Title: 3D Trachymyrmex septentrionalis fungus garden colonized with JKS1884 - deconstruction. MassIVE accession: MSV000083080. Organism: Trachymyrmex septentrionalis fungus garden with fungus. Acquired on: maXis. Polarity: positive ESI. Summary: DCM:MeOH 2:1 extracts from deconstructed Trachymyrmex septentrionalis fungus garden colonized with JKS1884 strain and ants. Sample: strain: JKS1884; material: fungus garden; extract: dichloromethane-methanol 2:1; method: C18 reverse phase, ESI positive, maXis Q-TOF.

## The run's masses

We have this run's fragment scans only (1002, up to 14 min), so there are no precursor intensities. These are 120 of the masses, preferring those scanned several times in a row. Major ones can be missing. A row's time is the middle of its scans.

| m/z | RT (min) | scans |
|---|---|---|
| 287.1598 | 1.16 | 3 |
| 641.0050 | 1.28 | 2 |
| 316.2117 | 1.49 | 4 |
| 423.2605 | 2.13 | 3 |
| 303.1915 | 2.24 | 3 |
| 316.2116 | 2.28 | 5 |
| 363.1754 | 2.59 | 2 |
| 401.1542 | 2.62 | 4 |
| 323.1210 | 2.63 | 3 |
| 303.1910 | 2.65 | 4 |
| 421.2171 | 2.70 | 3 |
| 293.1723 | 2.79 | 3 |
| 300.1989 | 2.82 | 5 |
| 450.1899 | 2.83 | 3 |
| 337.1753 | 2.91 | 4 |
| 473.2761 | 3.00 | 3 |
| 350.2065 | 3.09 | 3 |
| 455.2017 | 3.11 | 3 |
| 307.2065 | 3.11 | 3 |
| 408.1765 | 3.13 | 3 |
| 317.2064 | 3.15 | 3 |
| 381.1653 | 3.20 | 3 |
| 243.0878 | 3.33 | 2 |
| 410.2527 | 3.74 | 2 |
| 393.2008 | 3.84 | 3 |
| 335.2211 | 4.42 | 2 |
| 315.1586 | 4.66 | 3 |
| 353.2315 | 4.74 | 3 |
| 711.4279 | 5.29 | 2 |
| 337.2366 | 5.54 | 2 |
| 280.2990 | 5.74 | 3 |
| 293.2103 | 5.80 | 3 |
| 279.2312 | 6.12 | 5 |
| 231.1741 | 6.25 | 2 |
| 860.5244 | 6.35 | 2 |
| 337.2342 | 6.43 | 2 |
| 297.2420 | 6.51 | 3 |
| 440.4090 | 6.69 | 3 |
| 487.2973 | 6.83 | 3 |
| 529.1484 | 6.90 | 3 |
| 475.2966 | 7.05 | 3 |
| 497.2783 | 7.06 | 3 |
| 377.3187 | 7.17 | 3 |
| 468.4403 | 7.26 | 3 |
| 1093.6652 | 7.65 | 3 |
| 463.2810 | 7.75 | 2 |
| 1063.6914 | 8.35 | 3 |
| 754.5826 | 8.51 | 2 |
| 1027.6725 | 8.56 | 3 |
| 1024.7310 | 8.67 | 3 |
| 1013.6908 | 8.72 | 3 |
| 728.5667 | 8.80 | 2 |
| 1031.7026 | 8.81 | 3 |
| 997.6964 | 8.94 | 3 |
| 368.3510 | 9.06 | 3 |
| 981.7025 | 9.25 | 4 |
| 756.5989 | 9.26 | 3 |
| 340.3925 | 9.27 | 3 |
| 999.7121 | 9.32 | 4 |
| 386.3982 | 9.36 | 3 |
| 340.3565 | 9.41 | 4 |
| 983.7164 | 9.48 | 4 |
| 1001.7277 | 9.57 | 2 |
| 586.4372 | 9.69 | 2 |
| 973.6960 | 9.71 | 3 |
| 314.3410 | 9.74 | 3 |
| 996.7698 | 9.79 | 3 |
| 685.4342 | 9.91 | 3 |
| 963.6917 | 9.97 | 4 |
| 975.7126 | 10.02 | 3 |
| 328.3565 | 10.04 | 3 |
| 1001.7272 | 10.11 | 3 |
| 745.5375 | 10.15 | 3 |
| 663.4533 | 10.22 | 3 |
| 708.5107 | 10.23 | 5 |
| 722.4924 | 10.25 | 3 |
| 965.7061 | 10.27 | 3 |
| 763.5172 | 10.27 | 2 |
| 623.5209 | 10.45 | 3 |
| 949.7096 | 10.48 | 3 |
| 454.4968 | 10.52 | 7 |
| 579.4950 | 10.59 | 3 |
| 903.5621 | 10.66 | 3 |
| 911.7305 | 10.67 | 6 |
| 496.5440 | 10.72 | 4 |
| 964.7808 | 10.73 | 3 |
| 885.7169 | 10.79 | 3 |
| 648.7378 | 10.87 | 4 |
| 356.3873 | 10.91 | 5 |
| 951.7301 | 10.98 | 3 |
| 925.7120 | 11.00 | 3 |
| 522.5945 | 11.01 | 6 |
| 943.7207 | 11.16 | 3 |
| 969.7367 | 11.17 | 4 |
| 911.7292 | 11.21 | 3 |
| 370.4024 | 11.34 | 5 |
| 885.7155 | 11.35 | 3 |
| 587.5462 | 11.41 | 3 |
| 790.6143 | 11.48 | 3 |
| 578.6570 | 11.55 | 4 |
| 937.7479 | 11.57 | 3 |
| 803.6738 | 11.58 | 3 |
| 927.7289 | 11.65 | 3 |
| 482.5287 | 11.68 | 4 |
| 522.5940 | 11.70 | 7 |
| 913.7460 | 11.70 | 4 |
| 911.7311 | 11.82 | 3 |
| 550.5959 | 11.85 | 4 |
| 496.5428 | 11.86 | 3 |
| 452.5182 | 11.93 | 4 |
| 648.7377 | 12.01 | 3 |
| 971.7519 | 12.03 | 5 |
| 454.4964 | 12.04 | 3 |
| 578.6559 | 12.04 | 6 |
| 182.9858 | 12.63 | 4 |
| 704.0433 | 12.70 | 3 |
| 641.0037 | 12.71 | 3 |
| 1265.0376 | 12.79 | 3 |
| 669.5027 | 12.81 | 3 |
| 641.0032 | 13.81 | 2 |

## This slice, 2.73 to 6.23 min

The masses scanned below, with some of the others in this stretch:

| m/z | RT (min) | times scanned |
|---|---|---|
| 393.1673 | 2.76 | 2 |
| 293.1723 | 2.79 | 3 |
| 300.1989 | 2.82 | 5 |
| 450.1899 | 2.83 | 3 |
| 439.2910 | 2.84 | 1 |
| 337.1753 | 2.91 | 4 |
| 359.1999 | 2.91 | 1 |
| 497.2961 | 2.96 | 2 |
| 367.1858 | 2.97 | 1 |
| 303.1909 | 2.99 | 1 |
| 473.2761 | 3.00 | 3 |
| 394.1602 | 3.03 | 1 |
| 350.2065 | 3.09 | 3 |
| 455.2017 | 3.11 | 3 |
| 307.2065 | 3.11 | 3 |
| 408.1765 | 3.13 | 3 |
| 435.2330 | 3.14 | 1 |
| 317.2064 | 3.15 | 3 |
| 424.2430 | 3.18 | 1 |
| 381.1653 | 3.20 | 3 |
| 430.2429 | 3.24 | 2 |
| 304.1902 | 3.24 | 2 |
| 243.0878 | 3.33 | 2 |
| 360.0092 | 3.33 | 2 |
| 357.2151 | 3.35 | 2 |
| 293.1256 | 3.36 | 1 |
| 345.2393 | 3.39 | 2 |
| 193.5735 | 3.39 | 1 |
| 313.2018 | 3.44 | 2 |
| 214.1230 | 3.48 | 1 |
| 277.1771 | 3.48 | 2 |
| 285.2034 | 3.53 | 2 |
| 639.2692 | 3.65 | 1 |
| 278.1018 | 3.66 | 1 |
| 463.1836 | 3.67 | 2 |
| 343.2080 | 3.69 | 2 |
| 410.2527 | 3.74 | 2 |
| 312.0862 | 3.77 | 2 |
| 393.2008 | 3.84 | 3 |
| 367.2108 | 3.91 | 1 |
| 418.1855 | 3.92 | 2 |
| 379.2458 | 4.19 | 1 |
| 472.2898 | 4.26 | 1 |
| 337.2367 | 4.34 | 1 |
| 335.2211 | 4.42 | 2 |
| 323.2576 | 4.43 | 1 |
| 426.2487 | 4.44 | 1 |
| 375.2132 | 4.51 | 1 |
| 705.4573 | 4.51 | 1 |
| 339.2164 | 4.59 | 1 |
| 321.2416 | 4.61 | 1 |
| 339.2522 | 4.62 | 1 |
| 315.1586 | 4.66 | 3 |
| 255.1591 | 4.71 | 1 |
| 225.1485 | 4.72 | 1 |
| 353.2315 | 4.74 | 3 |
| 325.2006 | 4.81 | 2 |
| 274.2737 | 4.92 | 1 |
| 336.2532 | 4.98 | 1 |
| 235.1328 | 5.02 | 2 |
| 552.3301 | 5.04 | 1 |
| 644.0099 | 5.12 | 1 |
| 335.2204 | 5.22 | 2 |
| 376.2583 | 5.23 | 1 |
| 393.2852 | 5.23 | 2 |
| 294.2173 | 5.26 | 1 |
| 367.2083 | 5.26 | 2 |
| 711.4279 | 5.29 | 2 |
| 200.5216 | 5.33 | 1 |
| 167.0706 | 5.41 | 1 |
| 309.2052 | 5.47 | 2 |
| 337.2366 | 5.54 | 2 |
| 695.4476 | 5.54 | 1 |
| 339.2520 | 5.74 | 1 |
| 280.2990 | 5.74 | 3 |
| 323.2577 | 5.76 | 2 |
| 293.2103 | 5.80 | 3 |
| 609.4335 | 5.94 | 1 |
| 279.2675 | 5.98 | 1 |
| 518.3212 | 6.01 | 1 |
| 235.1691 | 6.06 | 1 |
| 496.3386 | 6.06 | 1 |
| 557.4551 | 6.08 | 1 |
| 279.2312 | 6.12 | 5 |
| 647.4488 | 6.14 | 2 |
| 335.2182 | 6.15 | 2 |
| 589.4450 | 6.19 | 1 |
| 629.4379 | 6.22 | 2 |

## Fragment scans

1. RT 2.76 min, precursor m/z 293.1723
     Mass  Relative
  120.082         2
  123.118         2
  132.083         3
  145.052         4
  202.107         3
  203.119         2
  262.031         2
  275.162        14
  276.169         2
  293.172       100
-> Precursor loses H2O to 275.162. By mass alone: 123.118 C9H15+. Formula: undetermined. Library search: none.

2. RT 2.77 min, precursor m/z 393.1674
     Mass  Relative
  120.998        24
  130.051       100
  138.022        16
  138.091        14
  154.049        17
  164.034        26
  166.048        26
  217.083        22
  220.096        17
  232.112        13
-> Ion C16H29N2O7S+, likely [M+H]+ of C16H28N2O7S; structure open. Estimated probability 0.83.
Peak formulas, by exact mass:
- 217.083: C8H13N2O5+
- 138.091: C8H12NO+
- 130.051: C5H8NO3+

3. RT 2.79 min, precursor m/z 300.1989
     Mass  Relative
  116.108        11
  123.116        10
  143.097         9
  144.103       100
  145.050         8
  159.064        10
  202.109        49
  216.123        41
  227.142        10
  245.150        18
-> By mass alone: 144.103 C7H14NO2+, 123.116 C9H15+. Formula: undetermined. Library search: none.

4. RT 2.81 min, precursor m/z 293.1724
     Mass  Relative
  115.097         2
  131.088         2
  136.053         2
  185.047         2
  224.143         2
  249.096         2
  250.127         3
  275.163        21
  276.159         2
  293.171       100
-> Precursor loses H2O to 275.163. Formula: undetermined. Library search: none.

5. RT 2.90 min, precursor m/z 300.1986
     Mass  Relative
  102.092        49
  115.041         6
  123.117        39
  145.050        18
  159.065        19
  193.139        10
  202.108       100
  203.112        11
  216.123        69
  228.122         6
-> Likely magnesium adduct ion: MgC12H31NO4Na+. Estimated probability 0.56.

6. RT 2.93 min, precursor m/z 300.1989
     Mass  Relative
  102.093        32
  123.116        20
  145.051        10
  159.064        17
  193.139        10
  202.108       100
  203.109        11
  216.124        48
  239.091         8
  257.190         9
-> Likely magnesium adduct ion: MgC12H31NO4Na+. Estimated probability 0.56.

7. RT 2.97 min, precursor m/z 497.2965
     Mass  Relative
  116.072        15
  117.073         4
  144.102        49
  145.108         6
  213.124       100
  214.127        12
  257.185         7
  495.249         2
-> Ion formula probably C24H41N4O7+. Estimated probability 0.83. Class: Polypeptides.
Peak formulas, by exact mass:
- 213.124: C10H17N2O3+
- 144.102: C7H14NO2+
- 116.072: C5H10NO2+

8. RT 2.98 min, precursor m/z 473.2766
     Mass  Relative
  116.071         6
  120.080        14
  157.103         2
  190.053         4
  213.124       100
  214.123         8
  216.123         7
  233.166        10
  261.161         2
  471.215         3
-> Ion formula C25H37N4O5+; adduct and structure open. Estimated probability 0.96. Class: Polypeptides. A better scan would help confirm this.
Peak formulas, by exact mass:
- 233.166: C14H21N2O+
- 216.123: C10H18NO4+
- 214.123: C14H16NO+
- 213.124: C10H17N2O3+
- 116.071: C5H10NO2+

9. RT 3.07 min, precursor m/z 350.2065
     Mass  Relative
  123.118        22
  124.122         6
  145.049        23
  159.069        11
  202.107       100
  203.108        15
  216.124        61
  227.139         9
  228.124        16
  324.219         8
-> Tentative formulas, best first: C18H28N3O4+, score 0.58. The first would be C18H27N3O4 as [M+H]+. Assuming C18H28N3O4+: assigned ions: 228.124 C11H18NO4+, 227.139 C11H19N2O3+, 216.124 C10H18NO4+, 202.107 C9H16NO4+, 145.049 C6H9O4+, 123.118 C9H15+. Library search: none.

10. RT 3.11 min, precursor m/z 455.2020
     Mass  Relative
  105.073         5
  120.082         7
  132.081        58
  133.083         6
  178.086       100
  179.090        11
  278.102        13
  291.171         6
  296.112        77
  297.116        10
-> By mass alone: 132.081 C9H10N+, 120.082 C8H10N+. Formula: undetermined. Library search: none.

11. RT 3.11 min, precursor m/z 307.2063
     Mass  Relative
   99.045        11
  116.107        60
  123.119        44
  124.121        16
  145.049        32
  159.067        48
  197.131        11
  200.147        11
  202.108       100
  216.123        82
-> By mass alone: 99.045 C5H7O2+. Formula: undetermined. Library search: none.

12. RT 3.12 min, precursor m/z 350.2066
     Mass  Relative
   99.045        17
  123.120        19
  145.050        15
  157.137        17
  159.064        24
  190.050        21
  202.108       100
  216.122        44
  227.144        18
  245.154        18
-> By mass alone: 99.045 C5H7O2+. Formula: undetermined. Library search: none.

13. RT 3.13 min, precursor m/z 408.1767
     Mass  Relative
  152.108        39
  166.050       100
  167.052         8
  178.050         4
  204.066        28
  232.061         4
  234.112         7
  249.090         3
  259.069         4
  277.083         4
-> Ion formula probably C19H26N3O7+. Estimated probability 0.60.
Peak formulas, by exact mass:
- 234.112: C13H16NO3+
- 204.066: C11H10NO3+
- 178.050: C9H8NO3+
- 166.050: C8H8NO3+
- 152.108: C9H14NO+

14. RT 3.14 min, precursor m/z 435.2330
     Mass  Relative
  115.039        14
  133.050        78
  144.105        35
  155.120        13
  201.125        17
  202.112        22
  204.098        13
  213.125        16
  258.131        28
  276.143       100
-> By mass alone: 115.039 C5H7O3+. Formula: undetermined. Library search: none.

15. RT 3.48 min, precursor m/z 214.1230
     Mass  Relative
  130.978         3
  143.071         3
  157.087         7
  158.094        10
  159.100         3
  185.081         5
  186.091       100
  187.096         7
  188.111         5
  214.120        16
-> Tentative formulas, best first: C14H16NO+, score 0.34. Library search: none.

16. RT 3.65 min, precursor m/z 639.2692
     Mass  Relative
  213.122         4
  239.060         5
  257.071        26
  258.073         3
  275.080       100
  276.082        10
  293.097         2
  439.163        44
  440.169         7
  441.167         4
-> Tentative formulas, best first: C35H38F3N2O6+, score 0.88; C37H39N2O8+, score 0.11. The first would be C35H37F3N2O6 as [M+H]+. Assuming C35H38F3N2O6+: peaks explained: 439.163 C25H22F3N2O2+, 275.080 C15H10F3N2+, 257.071 C17H9N2O+. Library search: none.

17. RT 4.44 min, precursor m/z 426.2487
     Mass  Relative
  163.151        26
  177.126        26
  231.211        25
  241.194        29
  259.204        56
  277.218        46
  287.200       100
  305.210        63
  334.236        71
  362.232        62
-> Ion C22H36NO7+, likely [M+H]+ of C22H35NO7; structure open. Estimated probability 0.79.
Peak formulas, by exact mass:
- 362.232: C21H32NO4+
- 287.200: C19H27O2+
- 277.218: C18H29O2+
- 231.211: C17H27+

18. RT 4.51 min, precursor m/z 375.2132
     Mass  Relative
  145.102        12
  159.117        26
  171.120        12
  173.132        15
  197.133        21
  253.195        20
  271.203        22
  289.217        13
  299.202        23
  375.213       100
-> Ion C20H32NaO5+, likely [M+Na]+ of C20H32O5; structure open. Estimated probability 0.74.
Peak formulas, by exact mass:
- 375.213: C20H32NaO5+ (precursor)
- 299.202: C20H27O2+
- 289.217: C19H29O2+
- 271.203: C17H28NaO+
- 197.133: C15H17+
- 159.117: C12H15+
- 145.102: C11H13+

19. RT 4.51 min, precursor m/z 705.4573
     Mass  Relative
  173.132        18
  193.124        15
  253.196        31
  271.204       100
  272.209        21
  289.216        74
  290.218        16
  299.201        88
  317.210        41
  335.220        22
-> Formula: undetermined. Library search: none.

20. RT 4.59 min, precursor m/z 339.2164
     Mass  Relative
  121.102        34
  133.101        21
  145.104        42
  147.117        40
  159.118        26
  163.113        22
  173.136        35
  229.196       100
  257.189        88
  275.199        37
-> Ion C19H31O5+, likely [M+H]+ of C19H30O5; structure open.

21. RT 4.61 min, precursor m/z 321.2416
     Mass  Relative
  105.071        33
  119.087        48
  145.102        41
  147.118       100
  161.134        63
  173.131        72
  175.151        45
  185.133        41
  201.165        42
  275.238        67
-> Ion C20H33O3+, likely [M+H]+ of C20H32O3; structure open. Estimated probability 0.87.
Peak formulas, by exact mass:
- 275.238: C19H31O+
- 201.165: C15H21+
- 161.134: C12H17+
- 147.118: C11H15+
- 145.102: C11H13+
- 119.087: C9H11+
- 105.071: C8H9+

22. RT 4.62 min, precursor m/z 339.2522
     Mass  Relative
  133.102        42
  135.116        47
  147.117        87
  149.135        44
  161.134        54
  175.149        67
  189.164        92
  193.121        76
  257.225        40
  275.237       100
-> Ion C20H35O4+, likely [M+H]+ of C20H34O4; structure open.

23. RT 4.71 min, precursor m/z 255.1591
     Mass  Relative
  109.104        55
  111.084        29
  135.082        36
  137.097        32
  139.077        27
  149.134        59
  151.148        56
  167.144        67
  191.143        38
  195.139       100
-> Ion C14H23O4+, likely [M+H]+ of C14H22O4; structure open. Estimated probability 0.86.
Peak formulas, by exact mass:
- 195.139: C12H19O2+
- 191.143: C13H19O+
- 167.144: C11H19O+
- 151.148: C11H19+
- 149.134: C11H17+
- 139.077: C8H11O2+
- 137.097: C9H13O+
- 135.082: C9H11O+

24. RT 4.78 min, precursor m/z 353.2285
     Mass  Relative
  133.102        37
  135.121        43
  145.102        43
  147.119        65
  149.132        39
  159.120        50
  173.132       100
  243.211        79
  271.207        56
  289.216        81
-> By mass alone: 149.132 C11H17+, 145.102 C11H13+, 133.102 C10H13+. Formula: undetermined. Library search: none.

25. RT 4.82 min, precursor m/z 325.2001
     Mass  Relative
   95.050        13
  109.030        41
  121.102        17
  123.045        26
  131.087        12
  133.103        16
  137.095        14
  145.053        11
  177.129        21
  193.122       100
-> Ion C18H29O5+, likely [M+H]+ of C18H28O5; structure open. Estimated probability 0.79.
Peak formulas, by exact mass:
- 193.122: C12H17O2+
- 177.129: C12H17O+
- 123.045: C7H7O2+
- 121.102: C9H13+
- 95.050: C6H7O+
Possible structures for C18H28O5 [M+H]+ (probability):
- 0.38 CC(C)(C)c1ccc2c(c1)OCCOCCOCCOCCO2
- 0.05 CCCCCCC(OC(C)=O)C1CCC2=C(O1)C(O)CCC2=O
- 0.57 not listed

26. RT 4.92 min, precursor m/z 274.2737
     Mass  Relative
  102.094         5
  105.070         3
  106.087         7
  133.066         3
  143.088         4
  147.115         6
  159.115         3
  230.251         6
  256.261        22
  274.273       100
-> Ion formula C16H36NO2+; adduct and structure open.

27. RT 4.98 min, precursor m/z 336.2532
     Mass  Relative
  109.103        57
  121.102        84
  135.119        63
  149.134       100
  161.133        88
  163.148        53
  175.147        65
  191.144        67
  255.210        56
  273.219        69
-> Ion C20H34NO3+, likely [M+H]+ of C20H33NO3; structure open. Estimated probability 0.75.
Peak formulas, by exact mass:
- 191.144: C13H19O+
- 163.148: C12H19+
- 161.133: C12H17+
- 149.134: C11H17+
- 121.102: C9H13+
- 109.103: C8H13+

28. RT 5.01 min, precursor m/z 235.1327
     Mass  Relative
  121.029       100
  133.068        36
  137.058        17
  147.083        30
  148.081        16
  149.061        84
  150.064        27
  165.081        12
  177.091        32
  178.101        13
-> Ion C14H19O3+, likely [M+H]+ of C14H18O3; structure open. Estimated probability 0.70.
Peak formulas, by exact mass:
- 177.091: C11H13O2+
- 149.061: C9H9O2+
- 121.029: C7H5O2+
Possible structures for C14H18O3 [M+H]+ (probability):
- 0.09 precocene III, CCOc1cc2c(cc1OC)C=CC(C)(C)O2
- 0.04 Alboatrin, Cc1cc(O)cc2c1CC1C(C)COC1(C)O2
- 0.87 not listed

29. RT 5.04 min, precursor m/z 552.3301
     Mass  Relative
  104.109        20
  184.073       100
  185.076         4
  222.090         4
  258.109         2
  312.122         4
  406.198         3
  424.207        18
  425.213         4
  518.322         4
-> Ion C26H51NO9P+, likely [M+H]+ of C26H50NO9P; structure open. Estimated probability 0.91. Class: Glycerophospholipids. A better scan would help confirm this.
Peak formulas, by exact mass:
- 312.122: C11H23NO7P+
- 184.073: C5H15NO4P+

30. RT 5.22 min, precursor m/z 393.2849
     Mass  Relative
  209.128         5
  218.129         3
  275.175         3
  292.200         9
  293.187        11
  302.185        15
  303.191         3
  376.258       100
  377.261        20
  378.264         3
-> Ion formula probably C21H37N4O3+. Another ion of the same compound would help confirm this.

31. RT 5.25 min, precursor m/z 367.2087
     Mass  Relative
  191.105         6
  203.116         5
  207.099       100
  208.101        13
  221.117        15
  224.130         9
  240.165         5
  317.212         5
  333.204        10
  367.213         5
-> Tentatively the lipid FA 18:2;O4 (C18H32O6, [M+Na]+). Estimated probability 0.51.
Peak formulas, by exact mass:
- 367.213: C18H32NaO6+ (precursor)
- 221.117: C11H18NaO3+
- 207.099: C10H16NaO3+
- 191.105: C10H16NaO2+

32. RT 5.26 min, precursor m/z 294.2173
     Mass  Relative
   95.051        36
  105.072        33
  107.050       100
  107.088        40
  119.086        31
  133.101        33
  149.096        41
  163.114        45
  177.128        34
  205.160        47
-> By mass alone: 133.101 C10H13+, 119.086 C9H11+, 107.050 C7H7O+. Formula: undetermined. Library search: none.

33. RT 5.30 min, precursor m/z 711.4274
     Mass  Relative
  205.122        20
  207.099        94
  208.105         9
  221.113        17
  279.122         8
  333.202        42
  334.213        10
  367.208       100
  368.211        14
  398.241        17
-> Comes out with scan 31, and together they fit one molecule, C18H32O6, as [M+Na]+ there and [2M+Na]+ here. The ion is then C36H64NaO12+.
Peak formulas, by exact mass:
- 279.122: C13H20NaO5+
- 207.099: C10H16NaO3+
- 205.122: C11H18NaO2+

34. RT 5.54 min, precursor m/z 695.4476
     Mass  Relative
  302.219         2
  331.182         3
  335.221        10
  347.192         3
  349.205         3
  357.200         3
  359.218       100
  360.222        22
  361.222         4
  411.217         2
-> Ion formula C40H64NaO8+; adduct and structure open. Another ion of the same compound would help confirm this.

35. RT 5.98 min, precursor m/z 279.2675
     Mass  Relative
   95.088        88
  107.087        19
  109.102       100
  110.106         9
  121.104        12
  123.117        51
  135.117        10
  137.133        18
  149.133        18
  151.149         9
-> Ion C19H35O+, likely [M+H]+ of C19H34O; structure open. Estimated probability 0.90.
Peak formulas, by exact mass:
- 151.149: C11H19+
- 149.133: C11H17+
- 137.133: C10H17+
- 135.117: C10H15+
- 123.117: C9H15+
- 109.102: C8H13+
Possible structures for C19H34O [M+H]+ (probability):
- 0.07 C=C1CCC2C(C)(C)CCCC2(C)C1CCC(C)CO
- 0.03 2,6,10,14-tetramethylpentadeca-5,9,13-trien-1-ol, CC(C)=CCCC(C)=CCCC(C)=CCCC(C)CO
- 0.90 not listed

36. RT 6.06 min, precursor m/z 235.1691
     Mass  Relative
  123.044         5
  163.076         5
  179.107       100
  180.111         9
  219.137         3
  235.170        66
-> 3,5-Ditert-butyl-4-hydroxybenzaldehyde, CC(C)(C)c1cc(C=O)cc(C(C)(C)C)c1O; C15H22O2, [M+H]+. No standard was run. Estimated probability 0.91.
Peak formulas, by exact mass:
- 235.170: C15H23O2+ (precursor)
- 179.107: C11H15O2+
- 163.076: C10H11O2+
- 123.044: C7H7O2+
Possible structures for C15H22O2 [M+H]+ (probability):
- 0.91 3,5-Ditert-butyl-4-hydroxybenzaldehyde, CC(C)(C)c1cc(C=O)cc(C(C)(C)C)c1O
- 0.05 3,5-Di-tert-butylsalicylaldehyde, CC(C)(C)c1cc(C=O)c(O)c(C(C)(C)C)c1
- 0.04 not listed

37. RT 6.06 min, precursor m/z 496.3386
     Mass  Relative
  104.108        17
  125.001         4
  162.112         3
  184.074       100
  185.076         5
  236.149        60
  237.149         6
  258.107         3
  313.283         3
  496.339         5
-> Lipid: LPC 16:0 (C24H50NO7P, [M+H]+). Branching and the place of the chain on the backbone are not determined.
Peak formulas, by exact mass:
- 496.339: C24H51NO7P+ (precursor)
- 237.149: C14H21O3+
- 184.074: C5H15NO4P+
- 104.108: C5H14NO+

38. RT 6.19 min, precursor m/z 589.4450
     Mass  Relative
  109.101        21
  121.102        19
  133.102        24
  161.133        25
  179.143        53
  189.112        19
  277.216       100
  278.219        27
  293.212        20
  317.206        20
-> Ion formula C36H61O6+; adduct and structure open. Estimated probability 0.99.
Peak formulas, by exact mass:
- 293.212: C18H29O3+
- 277.216: C18H29O2+
- 189.112: C9H17O4+
- 179.143: C12H19O+
- 161.133: C12H17+
- 133.102: C10H13+
- 121.102: C9H13+
- 109.101: C8H13+

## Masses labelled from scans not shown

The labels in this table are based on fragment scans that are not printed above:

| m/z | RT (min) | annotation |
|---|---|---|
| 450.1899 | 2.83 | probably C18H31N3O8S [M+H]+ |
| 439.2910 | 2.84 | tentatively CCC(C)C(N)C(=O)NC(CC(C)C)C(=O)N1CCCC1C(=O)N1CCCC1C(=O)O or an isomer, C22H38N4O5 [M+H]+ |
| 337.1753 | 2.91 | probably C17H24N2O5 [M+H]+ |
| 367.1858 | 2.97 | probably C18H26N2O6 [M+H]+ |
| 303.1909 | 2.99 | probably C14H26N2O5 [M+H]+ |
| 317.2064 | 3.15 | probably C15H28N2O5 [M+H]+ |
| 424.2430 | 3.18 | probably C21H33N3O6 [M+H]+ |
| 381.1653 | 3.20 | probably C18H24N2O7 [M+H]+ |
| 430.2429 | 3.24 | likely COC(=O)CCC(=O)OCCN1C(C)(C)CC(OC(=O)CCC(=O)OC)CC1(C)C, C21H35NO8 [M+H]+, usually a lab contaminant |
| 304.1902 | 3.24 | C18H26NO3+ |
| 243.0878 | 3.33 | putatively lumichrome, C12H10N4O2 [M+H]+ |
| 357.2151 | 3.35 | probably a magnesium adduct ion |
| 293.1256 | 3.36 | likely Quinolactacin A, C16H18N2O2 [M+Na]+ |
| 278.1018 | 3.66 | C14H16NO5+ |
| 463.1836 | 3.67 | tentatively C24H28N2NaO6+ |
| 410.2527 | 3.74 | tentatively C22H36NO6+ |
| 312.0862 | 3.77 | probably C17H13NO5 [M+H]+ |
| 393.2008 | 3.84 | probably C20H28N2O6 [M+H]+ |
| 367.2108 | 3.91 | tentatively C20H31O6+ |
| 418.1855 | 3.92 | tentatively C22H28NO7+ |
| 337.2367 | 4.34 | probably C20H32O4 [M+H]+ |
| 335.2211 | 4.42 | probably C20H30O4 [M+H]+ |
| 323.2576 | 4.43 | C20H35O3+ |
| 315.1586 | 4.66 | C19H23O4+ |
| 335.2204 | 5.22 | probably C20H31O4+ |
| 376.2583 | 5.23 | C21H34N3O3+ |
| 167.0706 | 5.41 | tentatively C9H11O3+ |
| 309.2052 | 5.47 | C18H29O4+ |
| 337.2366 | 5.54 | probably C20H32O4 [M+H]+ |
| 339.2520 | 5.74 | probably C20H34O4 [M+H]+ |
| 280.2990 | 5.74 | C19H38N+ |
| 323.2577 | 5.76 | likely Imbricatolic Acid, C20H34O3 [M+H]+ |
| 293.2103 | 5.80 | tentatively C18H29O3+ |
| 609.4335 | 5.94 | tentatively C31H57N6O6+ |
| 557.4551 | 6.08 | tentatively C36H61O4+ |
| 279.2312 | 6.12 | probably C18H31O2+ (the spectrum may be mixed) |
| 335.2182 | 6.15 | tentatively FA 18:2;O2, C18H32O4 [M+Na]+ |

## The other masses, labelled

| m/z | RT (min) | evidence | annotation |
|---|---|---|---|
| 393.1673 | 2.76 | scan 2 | probably C16H28N2O7S [M+H]+ |
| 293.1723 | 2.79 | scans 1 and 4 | unknown |
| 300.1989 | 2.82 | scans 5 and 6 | probably a magnesium adduct ion |
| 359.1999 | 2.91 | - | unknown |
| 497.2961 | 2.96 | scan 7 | tentatively C24H41N4O7+ |
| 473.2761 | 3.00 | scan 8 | probably C25H37N4O5+ |
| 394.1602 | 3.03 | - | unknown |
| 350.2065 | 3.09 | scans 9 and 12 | unknown |
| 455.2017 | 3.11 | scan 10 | unknown |
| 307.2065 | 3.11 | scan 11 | unknown |
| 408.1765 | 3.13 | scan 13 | tentatively C19H26N3O7+ |
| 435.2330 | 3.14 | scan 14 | unknown |
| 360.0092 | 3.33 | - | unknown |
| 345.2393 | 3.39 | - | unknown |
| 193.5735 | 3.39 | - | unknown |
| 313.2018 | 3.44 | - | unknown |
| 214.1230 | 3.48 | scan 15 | unknown |
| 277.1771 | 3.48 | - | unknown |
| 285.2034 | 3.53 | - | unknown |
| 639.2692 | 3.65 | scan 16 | unknown |
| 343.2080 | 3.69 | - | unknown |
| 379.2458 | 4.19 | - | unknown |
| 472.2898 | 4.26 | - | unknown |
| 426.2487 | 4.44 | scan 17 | probably C22H35NO7 [M+H]+ |
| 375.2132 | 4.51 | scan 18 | probably C20H32O5 [M+Na]+ |
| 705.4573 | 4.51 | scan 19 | unknown |
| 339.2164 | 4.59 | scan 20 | probably C19H30O5 [M+H]+ |
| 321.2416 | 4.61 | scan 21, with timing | probably [M+H-H2O]+ of the molecule that gives 339.2522 (C20H34O4) |
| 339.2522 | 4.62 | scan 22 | probably C20H34O4 [M+H]+ |
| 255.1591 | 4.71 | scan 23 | probably C14H22O4 [M+H]+ |
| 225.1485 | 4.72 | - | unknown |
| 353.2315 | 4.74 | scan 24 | unknown |
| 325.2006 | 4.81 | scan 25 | probably C18H28O5 [M+H]+ |
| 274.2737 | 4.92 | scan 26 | probably C16H36NO2+ |
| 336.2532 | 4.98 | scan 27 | probably C20H33NO3 [M+H]+ |
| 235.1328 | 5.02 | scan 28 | probably C14H18O3 [M+H]+ |
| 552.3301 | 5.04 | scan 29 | probably C26H50NO9P [M+H]+ |
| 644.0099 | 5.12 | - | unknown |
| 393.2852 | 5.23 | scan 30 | tentatively C21H37N4O3+ |
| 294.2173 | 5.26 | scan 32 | unknown |
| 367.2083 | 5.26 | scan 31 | tentatively FA 18:2;O4, C18H32O6 [M+Na]+ |
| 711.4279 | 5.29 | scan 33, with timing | probably [2M+Na]+ of the molecule that gives 367.2083 (tentatively FA 18:2;O4) |
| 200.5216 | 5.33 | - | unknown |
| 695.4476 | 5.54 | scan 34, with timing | probably [2M+Na]+ of the molecule that gives 337.2366 (C20H32O4) |
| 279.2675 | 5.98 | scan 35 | probably C19H34O [M+H]+ |
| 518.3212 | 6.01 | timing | probably [M+Na]+ of the molecule that gives 496.3386 (LPC 16:0) |
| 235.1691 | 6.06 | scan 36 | 3,5-Ditert-butyl-4-hydroxybenzaldehyde, C15H22O2 [M+H]+, usually a lab contaminant |
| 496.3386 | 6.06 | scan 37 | LPC 16:0, C24H50NO7P [M+H]+ |
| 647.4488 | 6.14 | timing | probably [2M+Na]+ of the molecule that gives 335.2182 (tentatively FA 18:2;O2) |
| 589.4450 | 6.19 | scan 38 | C36H61O6+ |
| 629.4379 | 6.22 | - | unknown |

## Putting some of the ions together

- At 4.62 min, 2 masses probably come from one molecule, C20H34O4: 339.2522 [M+H]+ and 321.2416 [M+H-H2O]+.
- At 5.26 min, 2 masses probably come from one molecule, tentatively FA 18:2;O4 (C18H32O6): 367.2083 [M+Na]+ and 711.4279 [2M+Na]+.
- At 5.54 min, 2 masses probably come from one molecule, C20H32O4: 337.2366 [M+H]+ and 695.4476 [2M+Na]+.
- At 6.06 min, 2 masses probably come from one molecule, LPC 16:0 (C24H50NO7P): 496.3386 [M+H]+ and 518.3212 [M+Na]+.
- At 6.15 min, 2 masses probably come from one molecule, tentatively FA 18:2;O2 (C18H32O4): 335.2182 [M+Na]+ and 647.4488 [2M+Na]+.